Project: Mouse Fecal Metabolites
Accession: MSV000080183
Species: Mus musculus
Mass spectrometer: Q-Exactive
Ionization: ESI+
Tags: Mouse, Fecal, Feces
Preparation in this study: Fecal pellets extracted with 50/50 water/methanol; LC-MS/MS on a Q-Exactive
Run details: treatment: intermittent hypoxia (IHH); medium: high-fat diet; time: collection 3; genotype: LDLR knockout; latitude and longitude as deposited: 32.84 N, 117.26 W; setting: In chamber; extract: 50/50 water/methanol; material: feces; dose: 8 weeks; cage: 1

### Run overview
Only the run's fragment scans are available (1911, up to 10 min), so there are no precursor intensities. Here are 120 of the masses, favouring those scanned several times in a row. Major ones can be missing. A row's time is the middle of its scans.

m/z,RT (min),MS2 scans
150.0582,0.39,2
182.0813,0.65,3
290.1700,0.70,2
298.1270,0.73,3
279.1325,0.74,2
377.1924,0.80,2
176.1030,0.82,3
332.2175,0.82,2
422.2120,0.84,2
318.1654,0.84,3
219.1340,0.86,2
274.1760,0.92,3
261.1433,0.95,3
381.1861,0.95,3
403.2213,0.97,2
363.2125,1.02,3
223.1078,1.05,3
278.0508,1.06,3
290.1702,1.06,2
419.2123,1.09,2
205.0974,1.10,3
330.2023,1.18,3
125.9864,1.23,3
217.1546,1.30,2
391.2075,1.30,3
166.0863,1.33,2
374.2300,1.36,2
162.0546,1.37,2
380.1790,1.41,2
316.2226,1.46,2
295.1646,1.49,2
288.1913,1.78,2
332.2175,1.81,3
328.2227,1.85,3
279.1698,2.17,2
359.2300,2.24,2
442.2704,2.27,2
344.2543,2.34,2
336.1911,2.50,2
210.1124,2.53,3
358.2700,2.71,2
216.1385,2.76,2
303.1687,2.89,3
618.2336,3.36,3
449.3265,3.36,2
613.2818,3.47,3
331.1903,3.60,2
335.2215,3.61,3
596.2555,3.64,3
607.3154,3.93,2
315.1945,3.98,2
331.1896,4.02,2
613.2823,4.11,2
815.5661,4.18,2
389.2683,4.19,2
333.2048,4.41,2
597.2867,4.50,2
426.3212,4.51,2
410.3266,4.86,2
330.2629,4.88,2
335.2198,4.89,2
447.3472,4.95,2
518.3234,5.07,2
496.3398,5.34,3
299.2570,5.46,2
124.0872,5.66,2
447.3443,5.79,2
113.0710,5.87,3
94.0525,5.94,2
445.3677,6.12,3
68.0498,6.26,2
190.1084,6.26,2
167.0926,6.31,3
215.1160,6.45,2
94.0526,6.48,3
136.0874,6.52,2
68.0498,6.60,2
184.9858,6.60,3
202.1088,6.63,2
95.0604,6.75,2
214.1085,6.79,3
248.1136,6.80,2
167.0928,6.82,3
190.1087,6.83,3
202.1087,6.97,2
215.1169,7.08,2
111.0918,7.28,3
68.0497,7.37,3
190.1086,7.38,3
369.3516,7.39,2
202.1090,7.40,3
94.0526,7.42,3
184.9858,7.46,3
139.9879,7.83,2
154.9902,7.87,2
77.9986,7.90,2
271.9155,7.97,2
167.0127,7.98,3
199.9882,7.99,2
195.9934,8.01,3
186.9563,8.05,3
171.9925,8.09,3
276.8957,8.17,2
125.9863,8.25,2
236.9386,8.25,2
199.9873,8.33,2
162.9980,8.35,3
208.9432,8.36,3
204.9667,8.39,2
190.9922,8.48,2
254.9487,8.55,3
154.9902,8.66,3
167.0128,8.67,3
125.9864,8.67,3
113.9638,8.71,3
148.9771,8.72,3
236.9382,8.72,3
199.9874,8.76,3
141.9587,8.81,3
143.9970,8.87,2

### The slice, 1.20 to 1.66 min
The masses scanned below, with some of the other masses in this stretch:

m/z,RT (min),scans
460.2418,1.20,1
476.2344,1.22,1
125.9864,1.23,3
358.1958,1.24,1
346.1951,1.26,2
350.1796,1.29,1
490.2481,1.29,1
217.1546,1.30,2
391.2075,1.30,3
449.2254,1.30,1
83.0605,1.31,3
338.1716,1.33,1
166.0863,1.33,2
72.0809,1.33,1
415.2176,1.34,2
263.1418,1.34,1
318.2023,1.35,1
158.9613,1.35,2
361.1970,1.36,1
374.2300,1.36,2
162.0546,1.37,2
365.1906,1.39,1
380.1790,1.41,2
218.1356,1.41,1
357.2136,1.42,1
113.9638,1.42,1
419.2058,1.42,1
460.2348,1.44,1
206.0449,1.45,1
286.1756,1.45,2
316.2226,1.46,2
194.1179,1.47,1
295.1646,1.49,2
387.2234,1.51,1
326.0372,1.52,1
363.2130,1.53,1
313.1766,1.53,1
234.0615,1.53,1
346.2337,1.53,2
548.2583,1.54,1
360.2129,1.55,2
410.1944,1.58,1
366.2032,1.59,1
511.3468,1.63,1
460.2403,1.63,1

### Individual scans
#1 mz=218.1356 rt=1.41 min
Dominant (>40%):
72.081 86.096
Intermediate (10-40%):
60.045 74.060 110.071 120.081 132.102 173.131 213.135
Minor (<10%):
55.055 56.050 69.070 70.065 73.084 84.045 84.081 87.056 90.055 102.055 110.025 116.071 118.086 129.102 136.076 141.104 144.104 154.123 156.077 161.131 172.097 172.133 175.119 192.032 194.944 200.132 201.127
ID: Formula: undetermined. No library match.

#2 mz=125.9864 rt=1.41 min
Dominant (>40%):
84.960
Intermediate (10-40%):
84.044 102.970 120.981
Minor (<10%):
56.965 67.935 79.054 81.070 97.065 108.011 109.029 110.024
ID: Likely calcium adduct ion: CaC3H4NO2+.

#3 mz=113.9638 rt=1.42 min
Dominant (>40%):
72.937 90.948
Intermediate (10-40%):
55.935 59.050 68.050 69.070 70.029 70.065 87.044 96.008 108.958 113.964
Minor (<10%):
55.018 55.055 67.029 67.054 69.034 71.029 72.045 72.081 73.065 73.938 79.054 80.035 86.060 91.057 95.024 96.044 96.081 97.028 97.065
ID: Likely iron adduct ion: FeC2H4NO+.

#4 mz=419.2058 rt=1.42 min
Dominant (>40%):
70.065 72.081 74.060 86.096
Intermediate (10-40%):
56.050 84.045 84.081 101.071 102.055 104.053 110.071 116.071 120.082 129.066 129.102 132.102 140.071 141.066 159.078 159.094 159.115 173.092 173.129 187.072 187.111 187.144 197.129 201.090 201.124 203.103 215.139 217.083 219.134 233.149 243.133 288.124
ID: Small ions: 141.066 C6H9N2O2+, 140.071 C7H10NO2+, 129.066 C5H9N2O2+, 116.071 C5H10NO2+, 102.055 C4H8NO2+, 101.071 C4H9N2O+, 86.096 C5H12N+, 84.081 C5H10N+, 84.045 C4H6NO+, 74.060 C3H8NO+, 72.081 C4H10N+, 70.065 C4H8N+, 56.050 C3H6N+. Formula: undetermined. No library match.

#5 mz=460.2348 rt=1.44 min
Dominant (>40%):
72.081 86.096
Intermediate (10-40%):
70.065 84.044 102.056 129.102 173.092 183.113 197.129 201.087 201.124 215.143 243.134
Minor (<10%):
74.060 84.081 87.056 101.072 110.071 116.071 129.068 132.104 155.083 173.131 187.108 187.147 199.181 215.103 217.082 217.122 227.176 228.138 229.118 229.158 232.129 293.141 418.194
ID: Small ions: 116.071 C5H10NO2+, 86.096 C5H12N+, 84.081 C5H10N+, 84.044 C4H6NO+, 74.060 C3H8NO+, 72.081 C4H10N+, 70.065 C4H8N+. Formula: undetermined. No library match.

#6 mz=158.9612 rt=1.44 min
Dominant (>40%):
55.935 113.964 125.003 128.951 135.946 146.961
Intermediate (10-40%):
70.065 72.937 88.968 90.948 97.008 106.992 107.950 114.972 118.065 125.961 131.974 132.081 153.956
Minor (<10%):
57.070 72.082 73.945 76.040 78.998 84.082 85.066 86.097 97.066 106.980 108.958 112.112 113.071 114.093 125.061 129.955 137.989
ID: Reads as inorganic or metal-containing ion.

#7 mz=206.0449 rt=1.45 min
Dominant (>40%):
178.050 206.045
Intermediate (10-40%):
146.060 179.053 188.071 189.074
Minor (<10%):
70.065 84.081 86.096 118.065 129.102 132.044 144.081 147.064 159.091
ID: [M+H]+ of C10H7NO4, probably xanthurenic acid, O=C(O)c1cc(O)c2cccc(O)c2n1. Likely class: Quinolines and derivatives.
Candidates for C10H7NO4 [M+H]+, with the chance of each:
  75% xanthurenic acid, O=C(O)c1cc(O)c2cccc(O)c2n1
  25% not listed
Annotated peaks:
  178.050 = C9H8NO3+ loss of CO
  206.045 = C10H8NO4+ (precursor)

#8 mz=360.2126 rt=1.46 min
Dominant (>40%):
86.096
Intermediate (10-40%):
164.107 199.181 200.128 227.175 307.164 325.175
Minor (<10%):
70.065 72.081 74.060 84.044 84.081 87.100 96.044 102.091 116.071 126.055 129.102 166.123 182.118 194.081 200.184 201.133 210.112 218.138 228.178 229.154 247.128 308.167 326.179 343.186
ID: Tentatively Leu-Leu-Asp, CC(C)CC(N)C(=O)NC(CC(C)C)C(=O)NC(CC(=O)O)C(=O)O or a related isomer (C16H29N3O6, [M+H]+).
Candidates for C16H29N3O6 [M+H]+, with the chance of each:
  30% Leu-Leu-Asp, CC(C)CC(N)C(=O)NC(CC(C)C)C(=O)NC(CC(=O)O)C(=O)O
  7% Leu-Ile-Asp, CCC(C)C(NC(=O)C(N)CC(C)C)C(=O)NC(CC(=O)O)C(=O)O
  5% Ile-Leu-Asp, CCC(C)C(N)C(=O)NC(CC(C)C)C(=O)NC(CC(=O)O)C(=O)O
  5% Ile-Ile-Asp, CCC(C)C(N)C(=O)NC(C(=O)NC(CC(=O)O)C(=O)O)C(C)CC
  53% not listed
Annotated peaks:
  70.065 = C4H8N+
  72.081 = C4H10N+
  84.081 = C5H10N+
  86.096 = C5H12N+
  116.071 = C5H10NO2+
  164.107 = C10H14NO+ loss of C6H16N2O5
  199.181 = C11H23N2O+ loss of C5H7NO5
  200.128 = C10H18NO3+ loss of C6H12N2O3
  218.138 = C10H20NO4+ loss of C6H10N2O2
  227.175 = C12H23N2O2+ loss of C4H7NO4
  247.128 = C10H19N2O5+ loss of C6H11NO
  307.164 = C16H23N2O4+ loss of 2 H2O + NH3
  325.175 = C16H25N2O5+ loss of H2O + NH3
  343.186 = C16H27N2O6+ loss of NH3

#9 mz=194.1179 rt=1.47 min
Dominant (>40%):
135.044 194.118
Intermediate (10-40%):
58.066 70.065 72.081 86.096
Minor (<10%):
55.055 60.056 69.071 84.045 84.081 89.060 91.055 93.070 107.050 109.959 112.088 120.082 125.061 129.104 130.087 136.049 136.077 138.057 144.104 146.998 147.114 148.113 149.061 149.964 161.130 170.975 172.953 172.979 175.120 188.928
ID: Ion C11H16NO2+, likely [M+H]+ of C11H15NO2; structure open.
Annotated peaks:
  58.066 = C3H8N+ loss of C8H8O2
  69.071 = C5H9+ loss of C6H7NO2
  70.065 = C4H8N+ loss of C7H8O2
  72.081 = C4H10N+ loss of C7H6O2
  84.081 = C5H10N+ loss of C6H6O2
  86.096 = C5H12N+ loss of C6H4O2
  135.044 = C8H7O2+ loss of C3H9N
  194.118 = C11H16NO2+ (precursor)

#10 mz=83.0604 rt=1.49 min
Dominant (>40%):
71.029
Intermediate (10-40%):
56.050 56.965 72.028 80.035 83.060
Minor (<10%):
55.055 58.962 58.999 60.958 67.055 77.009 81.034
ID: Tentative composition C4H7N2+. This spectrum alone may not be enough to confirm it. Some main peaks are unassigned, so the spectrum may be mixed.

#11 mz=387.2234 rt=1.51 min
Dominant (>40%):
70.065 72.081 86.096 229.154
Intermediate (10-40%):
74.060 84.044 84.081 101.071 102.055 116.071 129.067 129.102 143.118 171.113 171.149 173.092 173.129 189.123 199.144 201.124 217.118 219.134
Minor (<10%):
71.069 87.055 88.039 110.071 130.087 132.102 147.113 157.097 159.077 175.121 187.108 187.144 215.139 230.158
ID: Tentative composition C17H31N4O6+. This ion alone may not settle the call.
Annotated peaks:
  70.065 = C4H8N+
  72.081 = C4H10N+
  74.060 = C3H8NO+
  84.044 = C4H6NO+
  84.081 = C5H10N+
  86.096 = C5H12N+
  87.055 = C3H7N2O+
  88.039 = C3H6NO2+
  101.071 = C4H9N2O+
  102.055 = C4H8NO2+
  110.071 = C5H8N3+
  116.071 = C5H10NO2+
  129.102 = C6H13N2O+
  130.087 = C6H12NO2+
  132.102 = C6H14NO2+
  143.118 = C7H15N2O+
  147.113 = C6H15N2O2+
  157.097 = C7H13N2O2+
  159.077 = C6H11N2O3+
  171.113 = C8H15N2O2+
  171.149 = C9H19N2O+
  173.092 = C7H13N2O3+
  173.129 = C8H17N2O2+
  187.108 = C8H15N2O3+
  187.144 = C9H19N2O2+
  189.123 = C8H17N2O3+ loss of C9H14N2O3
  199.144 = C10H19N2O2+ loss of C7H12N2O4
  201.124 = C9H17N2O3+ loss of C8H14N2O3
  215.139 = C10H19N2O3+ loss of C7H12N2O3
  217.118 = C9H17N2O4+ loss of C8H14N2O2
  219.134 = C9H19N2O4+ loss of C8H12N2O2
  229.154 = C11H21N2O3+ loss of C6H10N2O3

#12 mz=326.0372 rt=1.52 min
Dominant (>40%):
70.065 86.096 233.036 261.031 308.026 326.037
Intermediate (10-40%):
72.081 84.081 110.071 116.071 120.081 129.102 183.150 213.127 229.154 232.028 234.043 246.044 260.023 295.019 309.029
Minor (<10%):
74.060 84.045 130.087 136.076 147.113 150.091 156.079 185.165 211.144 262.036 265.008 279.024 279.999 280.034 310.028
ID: [M+H]+ of C11H11N5O3S2, probably Urothion, CSc1c(C(O)CO)sc2nc3nc(N)[nH]c(=O)c3nc12. Likely class: Pteridines and derivatives.
Candidates for C11H11N5O3S2 [M+H]+, with the chance of each:
  75% Urothion, CSc1c(C(O)CO)sc2nc3nc(N)[nH]c(=O)c3nc12
  25% not listed
Annotated peaks:
  70.065 = C4H8N+
  74.060 = C3H8NO+
  84.045 = C4H6NO+
  110.071 = C5H8N3+
  120.081 = C8H10N+
  136.076 = C8H10NO+ loss of C3H2N4O2S2
  150.091 = C9H12NO+ loss of C2N4O2S2
  232.028 = C9H6N5OS+ loss of C2H6O2S
  233.036 = C9H7N5OS+•
  246.044 = C10H8N5OS+ loss of CH4O2S
  260.023 = C10H6N5O2S+
  261.031 = C10H7N5O2S+•
  279.024 = C10H9N5OS2+•
  295.019 = C10H9N5O2S2+•
  308.026 = C11H10N5O2S2+ loss of H2O
  326.037 = C11H12N5O3S2+ (precursor)

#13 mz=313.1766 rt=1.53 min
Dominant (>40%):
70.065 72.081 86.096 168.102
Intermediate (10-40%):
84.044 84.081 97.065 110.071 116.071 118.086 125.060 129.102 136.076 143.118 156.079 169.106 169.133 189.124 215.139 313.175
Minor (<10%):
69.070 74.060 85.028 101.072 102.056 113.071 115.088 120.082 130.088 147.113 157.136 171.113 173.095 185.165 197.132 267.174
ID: Tentative composition C15H25N2O5+. This ion alone may not settle the call.
Annotated peaks:
  69.070 = C5H9+
  70.065 = C4H8N+
  72.081 = C4H10N+
  74.060 = C3H8NO+
  84.044 = C4H6NO+
  84.081 = C5H10N+
  85.028 = C4H5O2+
  86.096 = C5H12N+
  97.065 = C6H9O+
  101.072 = C4H9N2O+
  113.071 = C5H9N2O+
  116.071 = C5H10NO2+ loss of C10H15NO3
  118.086 = C5H12NO2+ loss of C10H13NO3
  125.060 = C7H9O2+ loss of C8H16N2O3
  129.102 = C6H13N2O+ loss of C9H12O4
  136.076 = C8H10NO+ loss of C7H15NO4
  143.118 = C7H15N2O+ loss of C8H10O4
  147.113 = C6H15N2O2+ loss of C9H10O3
  168.102 = C9H14NO2+ loss of C6H11NO3
  169.133 = C9H17N2O+ loss of C6H8O4
  171.113 = C8H15N2O2+ loss of C7H10O3
  185.165 = C10H21N2O+ loss of C5H4O4
  189.124 = C8H17N2O3+ loss of C7H8O2
  215.139 = C10H19N2O3+ loss of C5H6O2
  313.175 = C15H25N2O5+ (precursor)

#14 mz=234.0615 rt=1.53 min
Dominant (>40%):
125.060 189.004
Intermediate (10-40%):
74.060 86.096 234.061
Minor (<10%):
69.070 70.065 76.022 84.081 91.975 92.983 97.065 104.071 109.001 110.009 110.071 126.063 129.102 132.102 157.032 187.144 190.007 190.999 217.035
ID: Mass differences fit C2H7N to 189.004. Formula candidates: C9H16NO2S2+, score 0.81; C8H12NO7+, score 0.16. Top candidate: [M+H]+ of C9H15NO2S2. If C9H16NO2S2+: fragments: 189.004 C7H9O2S2+, 125.060 C7H9O2+, 110.009 C2H8NS2+, 104.071 C4H10NO2+, 97.065 C6H9O+, 92.983 C2H5S2+, 86.096 C5H12N+, 74.060 C3H8NO+, 70.065 C4H8N+. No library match.

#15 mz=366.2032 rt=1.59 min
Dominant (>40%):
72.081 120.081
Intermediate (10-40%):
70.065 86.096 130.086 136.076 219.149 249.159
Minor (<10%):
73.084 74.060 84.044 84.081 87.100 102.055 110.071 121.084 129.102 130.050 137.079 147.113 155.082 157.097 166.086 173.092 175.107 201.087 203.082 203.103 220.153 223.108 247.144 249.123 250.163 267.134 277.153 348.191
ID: Tentatively Val-Phe-Thr, CC(C)C(N)C(=O)NC(Cc1ccccc1)C(=O)NC(C(=O)O)C(C)O or a related isomer (C18H27N3O5, [M+H]+). Likely class: Polypeptides.
Annotated peaks:
  70.065 = C4H8N+
  72.081 = C4H10N+
  74.060 = C3H8NO+
  84.044 = C4H6NO+
  84.081 = C5H10N+
  86.096 = C5H12N+
  102.055 = C4H8NO2+
  110.071 = C5H8N3+
  120.081 = C8H10N+
  129.102 = C6H13N2O+
  130.086 = C6H12NO2+
  136.076 = C8H10NO+
  166.086 = C9H12NO2+
  173.092 = C7H13N2O3+ loss of C11H15NO2
  175.107 = C7H15N2O3+ loss of C11H13NO2
  201.087 = C8H13N2O4+ loss of C10H15NO
  203.103 = C8H15N2O4+ loss of C10H13NO
  219.149 = C13H19N2O+ loss of C5H9NO4
  247.144 = C14H19N2O2+ loss of C4H9NO3
  249.123 = C13H17N2O3+ loss of C5H11NO2
  249.159 = C14H21N2O2+ loss of C4H7NO3
  267.134 = C13H19N2O4+ loss of C5H9NO

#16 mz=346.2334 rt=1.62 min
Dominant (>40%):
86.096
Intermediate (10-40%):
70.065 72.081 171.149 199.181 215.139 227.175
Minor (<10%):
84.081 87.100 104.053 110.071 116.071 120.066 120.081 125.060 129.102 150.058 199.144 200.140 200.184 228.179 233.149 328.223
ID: Tentatively Leu-Leu-Thr, CC(C)CC(N)C(=O)NC(CC(C)C)C(=O)NC(C(=O)O)C(C)O or a related isomer (C16H31N3O5, [M+H]+). Likely class: Polypeptides.
Annotated peaks:
  70.065 = C4H8N+
  72.081 = C4H10N+
  86.096 = C5H12N+
  125.060 = C7H9O2+
  171.149 = C9H19N2O+ loss of C7H13NO4
  199.144 = C10H19N2O2+ loss of C6H13NO3
  199.181 = C11H23N2O+ loss of C5H9NO4
  215.139 = C10H19N2O3+ loss of C6H13NO2
  227.175 = C12H23N2O2+ loss of C4H9NO3

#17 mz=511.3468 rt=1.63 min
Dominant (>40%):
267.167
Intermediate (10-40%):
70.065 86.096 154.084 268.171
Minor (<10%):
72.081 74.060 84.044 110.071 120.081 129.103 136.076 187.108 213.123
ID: Ion C24H48N4NaO6+, likely [2M+Na]+ of C12H24N2O3; structure open. This ion alone may not settle the call.
Annotated peaks:
  70.065 = C4H8N+
  72.081 = C4H10N+
  86.096 = C5H12N+
  110.071 = C5H8N3+
  136.076 = C8H10NO+
  154.084 = C6H13NNaO2+

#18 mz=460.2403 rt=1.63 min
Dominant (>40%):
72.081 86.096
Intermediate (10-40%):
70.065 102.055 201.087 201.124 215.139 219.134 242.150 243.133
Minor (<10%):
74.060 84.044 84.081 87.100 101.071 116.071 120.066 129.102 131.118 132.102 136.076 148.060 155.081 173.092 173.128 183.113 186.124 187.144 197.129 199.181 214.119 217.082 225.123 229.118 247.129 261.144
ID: Ion C19H34N5O8+, likely [M+H]+ of C19H33N5O8; structure open. A better scan would help confirm this.
Annotated peaks:
  70.065 = C4H8N+
  72.081 = C4H10N+
  74.060 = C3H8NO+
  84.044 = C4H6NO+
  86.096 = C5H12N+
  102.055 = C4H8NO2+
  116.071 = C5H10NO2+
  120.066 = C4H10NO3+
  129.102 = C6H13N2O+
  131.118 = C6H15N2O+
  173.092 = C7H13N2O3+
  173.128 = C8H17N2O2+
  187.144 = C9H19N2O2+
  197.129 = C10H17N2O2+
  199.181 = C11H23N2O+
  201.087 = C8H13N2O4+
  201.124 = C9H17N2O3+
  214.119 = C9H16N3O3+
  215.139 = C10H19N2O3+
  219.134 = C9H19N2O4+
  229.118 = C10H17N2O4+
  242.150 = C11H20N3O3+
  243.133 = C11H19N2O4+
  247.129 = C10H19N2O5+

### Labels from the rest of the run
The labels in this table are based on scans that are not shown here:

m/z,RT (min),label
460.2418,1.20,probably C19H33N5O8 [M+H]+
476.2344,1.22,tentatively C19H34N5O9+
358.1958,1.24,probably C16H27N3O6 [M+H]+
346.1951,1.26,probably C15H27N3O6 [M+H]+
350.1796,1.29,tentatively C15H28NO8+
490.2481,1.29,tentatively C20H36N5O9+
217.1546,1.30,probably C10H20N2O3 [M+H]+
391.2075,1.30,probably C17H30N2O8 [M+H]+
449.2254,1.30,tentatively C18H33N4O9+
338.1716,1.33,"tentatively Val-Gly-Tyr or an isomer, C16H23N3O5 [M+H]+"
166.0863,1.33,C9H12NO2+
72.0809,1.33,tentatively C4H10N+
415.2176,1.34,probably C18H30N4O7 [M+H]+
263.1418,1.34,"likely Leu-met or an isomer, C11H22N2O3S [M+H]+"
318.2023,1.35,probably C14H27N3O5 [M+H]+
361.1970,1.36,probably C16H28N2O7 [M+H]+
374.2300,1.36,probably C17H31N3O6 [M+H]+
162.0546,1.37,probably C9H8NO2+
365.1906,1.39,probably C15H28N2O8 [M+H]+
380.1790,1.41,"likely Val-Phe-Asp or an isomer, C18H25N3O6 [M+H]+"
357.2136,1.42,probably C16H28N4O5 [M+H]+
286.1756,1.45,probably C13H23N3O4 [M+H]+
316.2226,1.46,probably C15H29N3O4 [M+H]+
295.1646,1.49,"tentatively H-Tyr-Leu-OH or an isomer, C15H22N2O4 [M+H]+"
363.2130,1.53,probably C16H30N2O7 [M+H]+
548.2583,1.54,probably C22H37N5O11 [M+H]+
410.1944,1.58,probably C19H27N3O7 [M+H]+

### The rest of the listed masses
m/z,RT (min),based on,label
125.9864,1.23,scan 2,probably a calcium adduct ion
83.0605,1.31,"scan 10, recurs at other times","tentatively C4H7N2+ (the spectrum may be mixed) (perhaps background, or a peak's tail)"
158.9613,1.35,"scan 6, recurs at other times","probably an inorganic or metal-containing ion (perhaps background, or a peak's tail)"
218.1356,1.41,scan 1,unassigned
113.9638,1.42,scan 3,probably an iron adduct ion
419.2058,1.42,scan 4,unassigned
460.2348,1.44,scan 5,unassigned
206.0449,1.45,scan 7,"likely xanthurenic acid, C10H7NO4 [M+H]+"
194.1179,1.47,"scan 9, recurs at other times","probably C11H15NO2 [M+H]+ (perhaps background, or a peak's tail)"
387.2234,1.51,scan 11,tentatively C17H31N4O6+
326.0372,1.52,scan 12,"likely Urothion, C11H11N5O3S2 [M+H]+"
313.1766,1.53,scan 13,tentatively C15H25N2O5+
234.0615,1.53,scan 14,unassigned
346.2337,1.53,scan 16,"tentatively Leu-Leu-Thr or an isomer, C16H31N3O5 [M+H]+"
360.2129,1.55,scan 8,"tentatively Leu-Leu-Asp or an isomer, C16H29N3O6 [M+H]+"
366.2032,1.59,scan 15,"tentatively Val-Phe-Thr or an isomer, C18H27N3O5 [M+H]+"
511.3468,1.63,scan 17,probably C12H24N2O3 [2M+Na]+
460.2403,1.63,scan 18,probably C19H33N5O8 [M+H]+